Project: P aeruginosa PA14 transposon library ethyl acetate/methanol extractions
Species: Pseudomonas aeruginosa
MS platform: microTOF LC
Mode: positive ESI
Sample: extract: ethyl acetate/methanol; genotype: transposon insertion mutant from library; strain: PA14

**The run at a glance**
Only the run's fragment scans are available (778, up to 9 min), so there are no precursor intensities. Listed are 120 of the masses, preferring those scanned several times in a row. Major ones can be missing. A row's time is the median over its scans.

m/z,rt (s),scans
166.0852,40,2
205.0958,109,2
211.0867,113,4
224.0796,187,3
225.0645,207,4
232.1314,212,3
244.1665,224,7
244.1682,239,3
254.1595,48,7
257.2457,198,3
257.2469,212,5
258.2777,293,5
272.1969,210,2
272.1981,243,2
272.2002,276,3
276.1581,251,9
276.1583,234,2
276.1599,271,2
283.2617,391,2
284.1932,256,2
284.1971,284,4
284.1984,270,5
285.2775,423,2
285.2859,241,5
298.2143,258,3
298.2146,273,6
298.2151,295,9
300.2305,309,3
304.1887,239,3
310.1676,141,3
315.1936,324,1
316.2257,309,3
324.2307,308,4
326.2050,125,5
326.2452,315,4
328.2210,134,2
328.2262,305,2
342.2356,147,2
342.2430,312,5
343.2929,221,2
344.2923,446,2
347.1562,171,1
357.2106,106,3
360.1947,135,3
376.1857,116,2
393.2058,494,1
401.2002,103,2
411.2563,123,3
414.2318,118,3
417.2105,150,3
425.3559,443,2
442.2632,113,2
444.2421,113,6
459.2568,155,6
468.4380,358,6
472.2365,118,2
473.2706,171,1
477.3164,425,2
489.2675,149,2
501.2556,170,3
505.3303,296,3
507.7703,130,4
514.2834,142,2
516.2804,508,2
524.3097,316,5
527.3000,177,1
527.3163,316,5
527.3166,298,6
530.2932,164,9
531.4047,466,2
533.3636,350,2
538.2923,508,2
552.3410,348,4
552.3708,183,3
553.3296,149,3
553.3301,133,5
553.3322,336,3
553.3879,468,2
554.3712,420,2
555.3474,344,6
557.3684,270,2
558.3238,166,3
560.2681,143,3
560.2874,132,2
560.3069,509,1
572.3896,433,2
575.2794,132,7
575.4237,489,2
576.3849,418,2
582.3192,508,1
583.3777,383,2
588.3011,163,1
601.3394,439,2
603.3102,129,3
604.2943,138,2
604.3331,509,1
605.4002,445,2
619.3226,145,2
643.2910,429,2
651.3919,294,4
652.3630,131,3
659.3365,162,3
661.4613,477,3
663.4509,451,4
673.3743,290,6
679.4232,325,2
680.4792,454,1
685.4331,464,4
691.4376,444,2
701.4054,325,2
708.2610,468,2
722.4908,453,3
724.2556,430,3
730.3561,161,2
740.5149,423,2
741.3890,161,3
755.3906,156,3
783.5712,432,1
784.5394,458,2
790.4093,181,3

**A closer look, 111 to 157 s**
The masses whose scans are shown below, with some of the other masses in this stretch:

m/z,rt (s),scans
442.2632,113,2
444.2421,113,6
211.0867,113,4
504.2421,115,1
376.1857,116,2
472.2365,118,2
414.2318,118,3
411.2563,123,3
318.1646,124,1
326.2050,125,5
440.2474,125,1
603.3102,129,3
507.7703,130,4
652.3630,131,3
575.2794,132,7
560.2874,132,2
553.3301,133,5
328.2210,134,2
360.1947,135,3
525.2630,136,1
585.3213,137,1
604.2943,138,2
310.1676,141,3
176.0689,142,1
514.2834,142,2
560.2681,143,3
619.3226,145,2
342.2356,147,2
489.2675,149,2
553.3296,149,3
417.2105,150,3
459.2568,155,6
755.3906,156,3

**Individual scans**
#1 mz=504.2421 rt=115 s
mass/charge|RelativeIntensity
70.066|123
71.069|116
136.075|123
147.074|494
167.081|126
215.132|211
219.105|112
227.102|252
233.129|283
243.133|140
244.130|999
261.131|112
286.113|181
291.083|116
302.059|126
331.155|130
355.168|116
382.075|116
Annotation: Tentative composition C24H34N5O7+. This scan alone may not settle the call. Confidence 0.63.
Candidates for C24H33N5O7 [M+H]+, with the chance of each:
12% NC(=O)CCC(NC(=O)C1CCCN1C(=O)C(Cc1ccc(O)cc1)NC(=O)C1CCCN1)C(=O)O (in silico)
88% something else
Peak assignments:
331.155 C19H23O5+
291.083 C15H15O6+
286.113 C10H16N5O5+
261.131 C12H21O6+
233.129 C13H17N2O2+
227.102 C10H15N2O4+
167.081 C8H11N2O2+
136.075 C8H10NO+
70.066 C4H8N+

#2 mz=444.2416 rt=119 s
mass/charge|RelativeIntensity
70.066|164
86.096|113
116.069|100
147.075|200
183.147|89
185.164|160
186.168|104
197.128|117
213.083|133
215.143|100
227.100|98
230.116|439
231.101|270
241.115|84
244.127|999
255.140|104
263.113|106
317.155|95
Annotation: Tentative composition C25H34NO6+. The call may need more than this one scan. Confidence 0.51.
Peak assignments:
317.155 C22H21O2+
255.140 C17H19O2+
231.101 C14H15O3+
230.116 C14H16NO2+
215.143 C15H19O+

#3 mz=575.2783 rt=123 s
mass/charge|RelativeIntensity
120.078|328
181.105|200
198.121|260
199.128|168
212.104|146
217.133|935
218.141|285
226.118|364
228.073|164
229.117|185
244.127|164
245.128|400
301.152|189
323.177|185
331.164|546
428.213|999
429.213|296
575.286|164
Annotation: Tentatively NC(=O)CCC(NC(=O)C1CCCN1C(=O)C1CCCN1C(=O)C(N)Cc1ccccc1)C(=O)NC(CO)C(=O)O or a related isomer (C27H38N6O8, [M+H]+). This scan alone may not settle the call. Confidence 0.67.
Peak assignments:
575.286 precursor
245.128 C14H17N2O2+
226.118 C10H16N3O3+
217.133 C13H17N2O+

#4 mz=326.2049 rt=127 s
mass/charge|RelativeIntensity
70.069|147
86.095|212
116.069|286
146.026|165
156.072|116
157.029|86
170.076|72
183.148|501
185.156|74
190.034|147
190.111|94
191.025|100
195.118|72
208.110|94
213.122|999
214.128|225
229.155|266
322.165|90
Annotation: Tentative composition C11H28N5O6+. Possibly formed in the source. Confidence 0.55.
Peak assignments:
208.110 C10H14N3O2+
170.076 C3H12N3O5+
86.095 C5H12N+

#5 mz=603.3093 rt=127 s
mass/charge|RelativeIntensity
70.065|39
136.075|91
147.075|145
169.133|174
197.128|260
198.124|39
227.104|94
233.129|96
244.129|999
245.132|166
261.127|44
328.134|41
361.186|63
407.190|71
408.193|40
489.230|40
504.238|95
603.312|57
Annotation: Tentative composition C29H43N6O8+. This scan alone may not settle the call. Confidence 0.70.
Candidates for C29H42N6O8 [M+H]+, with the chance of each:
27% CC(C)C(N)C(=O)N1CCCC1C(=O)NC(Cc1ccc(O)cc1)C(=O)N1CCCC1C(=O)NC(CCC(N)=O)C(=O)O
73% something else
Peak assignments:
603.312 precursor
504.238 C25H34N3O8+ (loss of C4H9N3)
489.230 C24H33N4O7+
328.134 C22H18NO2+
261.127 C19H17O+
244.129 C10H18N3O4+
233.129 C13H17N2O2+
197.128 C10H17N2O2+
169.133 C9H17N2O+
147.075 C5H11N2O3+
136.075 C8H10NO+

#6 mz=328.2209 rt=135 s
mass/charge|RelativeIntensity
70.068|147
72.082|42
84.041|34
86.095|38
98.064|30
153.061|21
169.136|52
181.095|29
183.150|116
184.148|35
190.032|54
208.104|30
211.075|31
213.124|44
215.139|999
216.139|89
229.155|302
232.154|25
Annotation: C16H30N3O4+; most likely C16H29N3O4 as [M+H]+. No structure assigned. Confidence 0.96.
Candidates for C16H29N3O4 [M+H]+, with the chance of each:
29% Ile-Pro-Val, CCC(C)C(N)C(=O)N1CCCC1C(=O)NC(C(=O)O)C(C)C
10% Leu-Pro-Val, CC(C)CC(N)C(=O)N1CCCC1C(=O)NC(C(=O)O)C(C)C
3% CCC(C)C(NC(=O)C1CCCN1C(=O)C(N)C(C)C)C(=O)O
58% something else
Peak assignments:
229.155 C11H21N2O3+ (loss of C5H9NO)
216.139 C14H18NO+
215.139 C10H19N2O3+
213.124 C10H17N2O3+
183.150 C10H19N2O+
72.082 C4H10N+

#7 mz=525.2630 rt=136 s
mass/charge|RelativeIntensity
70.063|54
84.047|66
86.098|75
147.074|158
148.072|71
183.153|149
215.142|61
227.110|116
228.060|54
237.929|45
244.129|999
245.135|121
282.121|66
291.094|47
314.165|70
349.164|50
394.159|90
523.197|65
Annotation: Tentative composition C23H37N6O8+. This scan alone may not settle the call. Confidence 0.74.
Peak assignments:
394.159 C18H24N3O7+
244.129 C10H18N3O4+
148.072 C4H10N3O3+
70.063 C4H8N+

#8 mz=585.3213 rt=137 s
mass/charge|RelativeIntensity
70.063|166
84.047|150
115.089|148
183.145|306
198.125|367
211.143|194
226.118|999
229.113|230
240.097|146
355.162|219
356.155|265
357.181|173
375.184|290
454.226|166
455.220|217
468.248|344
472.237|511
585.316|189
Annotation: C26H45N6O9+; most likely C26H44N6O9 as [M+H]+. No structure assigned. This scan alone may not settle the call. Confidence 0.78.
Peak assignments:
472.237 C20H34N5O8+
468.248 C21H34N5O7+
454.226 C20H32N5O7+
356.155 C14H22N5O6+
355.162 C15H23N4O6+
240.097 C10H14N3O4+
229.113 C5H17N4O6+
226.118 C10H16N3O3+
211.143 C11H19N2O2+
70.063 C4H8N+

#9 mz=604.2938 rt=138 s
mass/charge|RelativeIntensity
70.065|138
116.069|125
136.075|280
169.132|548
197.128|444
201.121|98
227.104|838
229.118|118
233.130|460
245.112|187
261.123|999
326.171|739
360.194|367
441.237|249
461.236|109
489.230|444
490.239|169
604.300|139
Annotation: Likely beta-casochemotide-1, CC(C)C(NC(=O)C1CCCN1C(=O)C(N)Cc1ccc(O)cc1)C(=O)NC(CCC(=O)O)C(=O)N1CCCC1C(=O)O or a close isomer (C29H41N5O9, [M+H]+). Confidence 0.74.
Peak assignments:
604.300 precursor
489.230 C24H33N4O7+
461.236 C23H33N4O6+
261.123 C14H17N2O3+
245.112 C10H17N2O5+
229.118 C10H17N2O4+
227.104 C10H15N2O4+
197.128 C10H17N2O2+
136.075 C8H10NO+
70.065 C4H8N+

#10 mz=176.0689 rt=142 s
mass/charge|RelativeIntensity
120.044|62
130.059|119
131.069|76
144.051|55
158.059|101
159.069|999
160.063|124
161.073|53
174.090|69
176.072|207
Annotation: Tentative composition C5H10N3O4+. Possibly formed in the source. Some main peaks are unassigned, so the spectrum may be mixed.

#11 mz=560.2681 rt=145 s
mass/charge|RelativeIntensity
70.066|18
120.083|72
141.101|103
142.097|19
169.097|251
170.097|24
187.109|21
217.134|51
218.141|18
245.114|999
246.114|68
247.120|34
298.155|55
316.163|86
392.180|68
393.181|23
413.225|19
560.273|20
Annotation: Likely CC(N)C(=O)N1CCCC1C(=O)NC(Cc1ccccc1)C(=O)N1CCCC1C(=O)NC(CCC(=O)O)C(=O)O or a close isomer (C27H37N5O8, [M+H]+). Confidence 0.76. Class: Polypeptides.
Peak assignments:
560.273 precursor
246.114 C14H16NO3+
217.134 C13H17N2O+
169.097 C8H13N2O2+
120.083 C8H10N+

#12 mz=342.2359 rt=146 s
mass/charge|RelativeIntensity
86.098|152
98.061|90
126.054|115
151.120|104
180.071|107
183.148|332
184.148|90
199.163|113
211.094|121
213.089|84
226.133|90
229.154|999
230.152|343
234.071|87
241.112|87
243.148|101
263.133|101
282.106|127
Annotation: C17H32N3O4+; most likely C17H31N3O4 as [M+H]+. No structure assigned. Confidence 0.79.
Candidates for C17H31N3O4 [M+H]+, with the chance of each:
32% diprotin A, CCC(C)C(N)C(=O)N1CCCC1C(=O)NC(C(=O)O)C(C)CC
5% Leu-Pro-Ile, CCC(C)C(NC(=O)C1CCCN1C(=O)C(N)CC(C)C)C(=O)O
4% Ile-Pro-Leu, CCC(C)C(N)C(=O)N1CCCC1C(=O)NC(CC(C)C)C(=O)O
59% something else
Peak assignments:
243.148 C15H19N2O+
229.154 C11H21N2O3+
226.133 C14H16N3+
213.089 C9H13N2O4+
183.148 C10H19N2O+
126.054 C6H8NO2+
98.061 C5H8NO+

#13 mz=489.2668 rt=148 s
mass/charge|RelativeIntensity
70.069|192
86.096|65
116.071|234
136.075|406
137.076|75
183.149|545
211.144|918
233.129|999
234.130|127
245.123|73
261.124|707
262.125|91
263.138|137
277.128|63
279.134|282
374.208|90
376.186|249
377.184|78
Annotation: Tentatively CC(C)CC(N)C(=O)N1CCCC1C(=O)NC(Cc1ccc(O)cc1)C(=O)N1CCCC1C(=O)O or a related isomer (C25H36N4O6, [M+H]+). Confidence 0.52.
Candidates for C25H36N4O6 [M+H]+, with the chance of each:
34% CC(C)CC(N)C(=O)N1CCCC1C(=O)NC(Cc1ccc(O)cc1)C(=O)N1CCCC1C(=O)O
6% CCC(C)C(N)C(=O)N1CCCC1C(=O)NC(Cc1ccc(O)cc1)C(=O)N1CCCC1C(=O)O (in silico)
60% something else
Peak assignments:
376.186 C19H26N3O5+
374.208 C20H28N3O4+
279.134 C14H19N2O4+
277.128 C13H17N4O3+
261.124 C14H17N2O3+
245.123 C9H17N4O4+
233.129 C13H17N2O2+
211.144 C11H19N2O2+
183.149 C10H19N2O+
136.075 C8H10NO+
116.071 C5H10NO2+
86.096 C5H12N+

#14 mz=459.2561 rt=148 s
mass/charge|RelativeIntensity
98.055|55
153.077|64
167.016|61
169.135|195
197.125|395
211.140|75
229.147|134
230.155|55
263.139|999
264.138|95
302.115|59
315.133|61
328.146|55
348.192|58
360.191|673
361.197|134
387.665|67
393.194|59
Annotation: Tentative composition C24H35N4O5+. Confidence 0.57.
Peak assignments:
393.194 C22H25N4O3+
360.191 C19H26N3O4+ (loss of C5H9NO)
328.146 C21H18N3O+
315.133 C17H19N2O4+
302.115 C15H16N3O4+
264.138 C18H18NO+
263.139 C14H19N2O3+
230.155 C15H20NO+
229.147 C13H17N4+
211.140 C6H19N4O4+
197.125 C5H17N4O4+
169.135 C9H17N2O+

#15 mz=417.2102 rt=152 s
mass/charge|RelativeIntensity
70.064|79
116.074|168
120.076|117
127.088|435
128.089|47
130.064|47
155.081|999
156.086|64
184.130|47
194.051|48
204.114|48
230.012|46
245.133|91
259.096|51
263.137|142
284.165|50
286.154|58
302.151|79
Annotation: C21H29N4O5+; most likely C21H28N4O5 as [M+H]+. No structure assigned. This scan alone may not settle the call. Confidence 0.71.
Candidates for C21H28N4O5 [M+H]+, with the chance of each:
15% NC(Cc1ccccc1)C(=O)N1CCCC1C(=O)NCC(=O)N1CCCC1C(=O)O
3% NCC(=O)N1CCCC1C(=O)NC(Cc1ccccc1)C(=O)N1CCCC1C(=O)O (in silico)
3% O=C(CNC(=O)C1CCCN1)NC(Cc1ccccc1)C(=O)N1CCCC1C(=O)O (in silico)
79% something else
Peak assignments:
302.151 C16H20N3O3+
286.154 C16H20N3O2+
284.165 C18H22NO2+
259.096 C15H15O4+
245.133 C19H17+
204.114 C11H14N3O+
155.081 C7H11N2O2+
130.064 C9H8N+
127.088 C6H11N2O+
120.076 C3H10N3O2+
70.064 C4H8N+

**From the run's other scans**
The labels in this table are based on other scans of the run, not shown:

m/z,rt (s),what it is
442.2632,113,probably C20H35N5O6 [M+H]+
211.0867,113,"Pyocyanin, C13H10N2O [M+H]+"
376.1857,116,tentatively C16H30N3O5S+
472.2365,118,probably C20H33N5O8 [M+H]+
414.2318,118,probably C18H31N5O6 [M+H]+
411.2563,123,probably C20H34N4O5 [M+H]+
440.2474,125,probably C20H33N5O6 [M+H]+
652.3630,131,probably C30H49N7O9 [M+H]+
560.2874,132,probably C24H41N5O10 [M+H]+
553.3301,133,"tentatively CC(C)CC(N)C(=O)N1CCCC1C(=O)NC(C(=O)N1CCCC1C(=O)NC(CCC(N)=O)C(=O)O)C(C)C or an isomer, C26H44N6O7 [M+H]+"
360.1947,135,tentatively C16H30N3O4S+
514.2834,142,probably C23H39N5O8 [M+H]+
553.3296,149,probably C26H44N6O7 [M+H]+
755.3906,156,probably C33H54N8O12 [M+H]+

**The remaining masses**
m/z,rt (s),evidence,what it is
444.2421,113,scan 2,tentatively C25H34NO6+
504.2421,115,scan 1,tentatively C24H34N5O7+
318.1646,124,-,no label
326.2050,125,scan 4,tentatively C11H28N5O6+
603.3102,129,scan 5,tentatively C29H43N6O8+
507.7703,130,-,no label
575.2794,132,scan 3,"tentatively NC(=O)CCC(NC(=O)C1CCCN1C(=O)C1CCCN1C(=O)C(N)Cc1ccccc1)C(=O)NC(CO)C(=O)O or an isomer, C27H38N6O8 [M+H]+"
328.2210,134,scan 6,probably C16H29N3O4 [M+H]+
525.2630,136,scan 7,tentatively C23H37N6O8+
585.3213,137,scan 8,probably C26H44N6O9 [M+H]+
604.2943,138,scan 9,"likely beta-casochemotide-1 or an isomer, C29H41N5O9 [M+H]+"
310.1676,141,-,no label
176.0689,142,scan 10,tentatively C5H10N3O4+ (the spectrum may be mixed)
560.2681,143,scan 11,"likely CC(N)C(=O)N1CCCC1C(=O)NC(Cc1ccccc1)C(=O)N1CCCC1C(=O)NC(CCC(=O)O)C(=O)O or an isomer, C27H37N5O8 [M+H]+"
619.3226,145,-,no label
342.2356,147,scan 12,probably C17H31N3O4 [M+H]+
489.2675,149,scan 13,"tentatively CC(C)CC(N)C(=O)N1CCCC1C(=O)NC(Cc1ccc(O)cc1)C(=O)N1CCCC1C(=O)O or an isomer, C25H36N4O6 [M+H]+"
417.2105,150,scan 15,probably C21H28N4O5 [M+H]+
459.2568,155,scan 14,tentatively C24H35N4O5+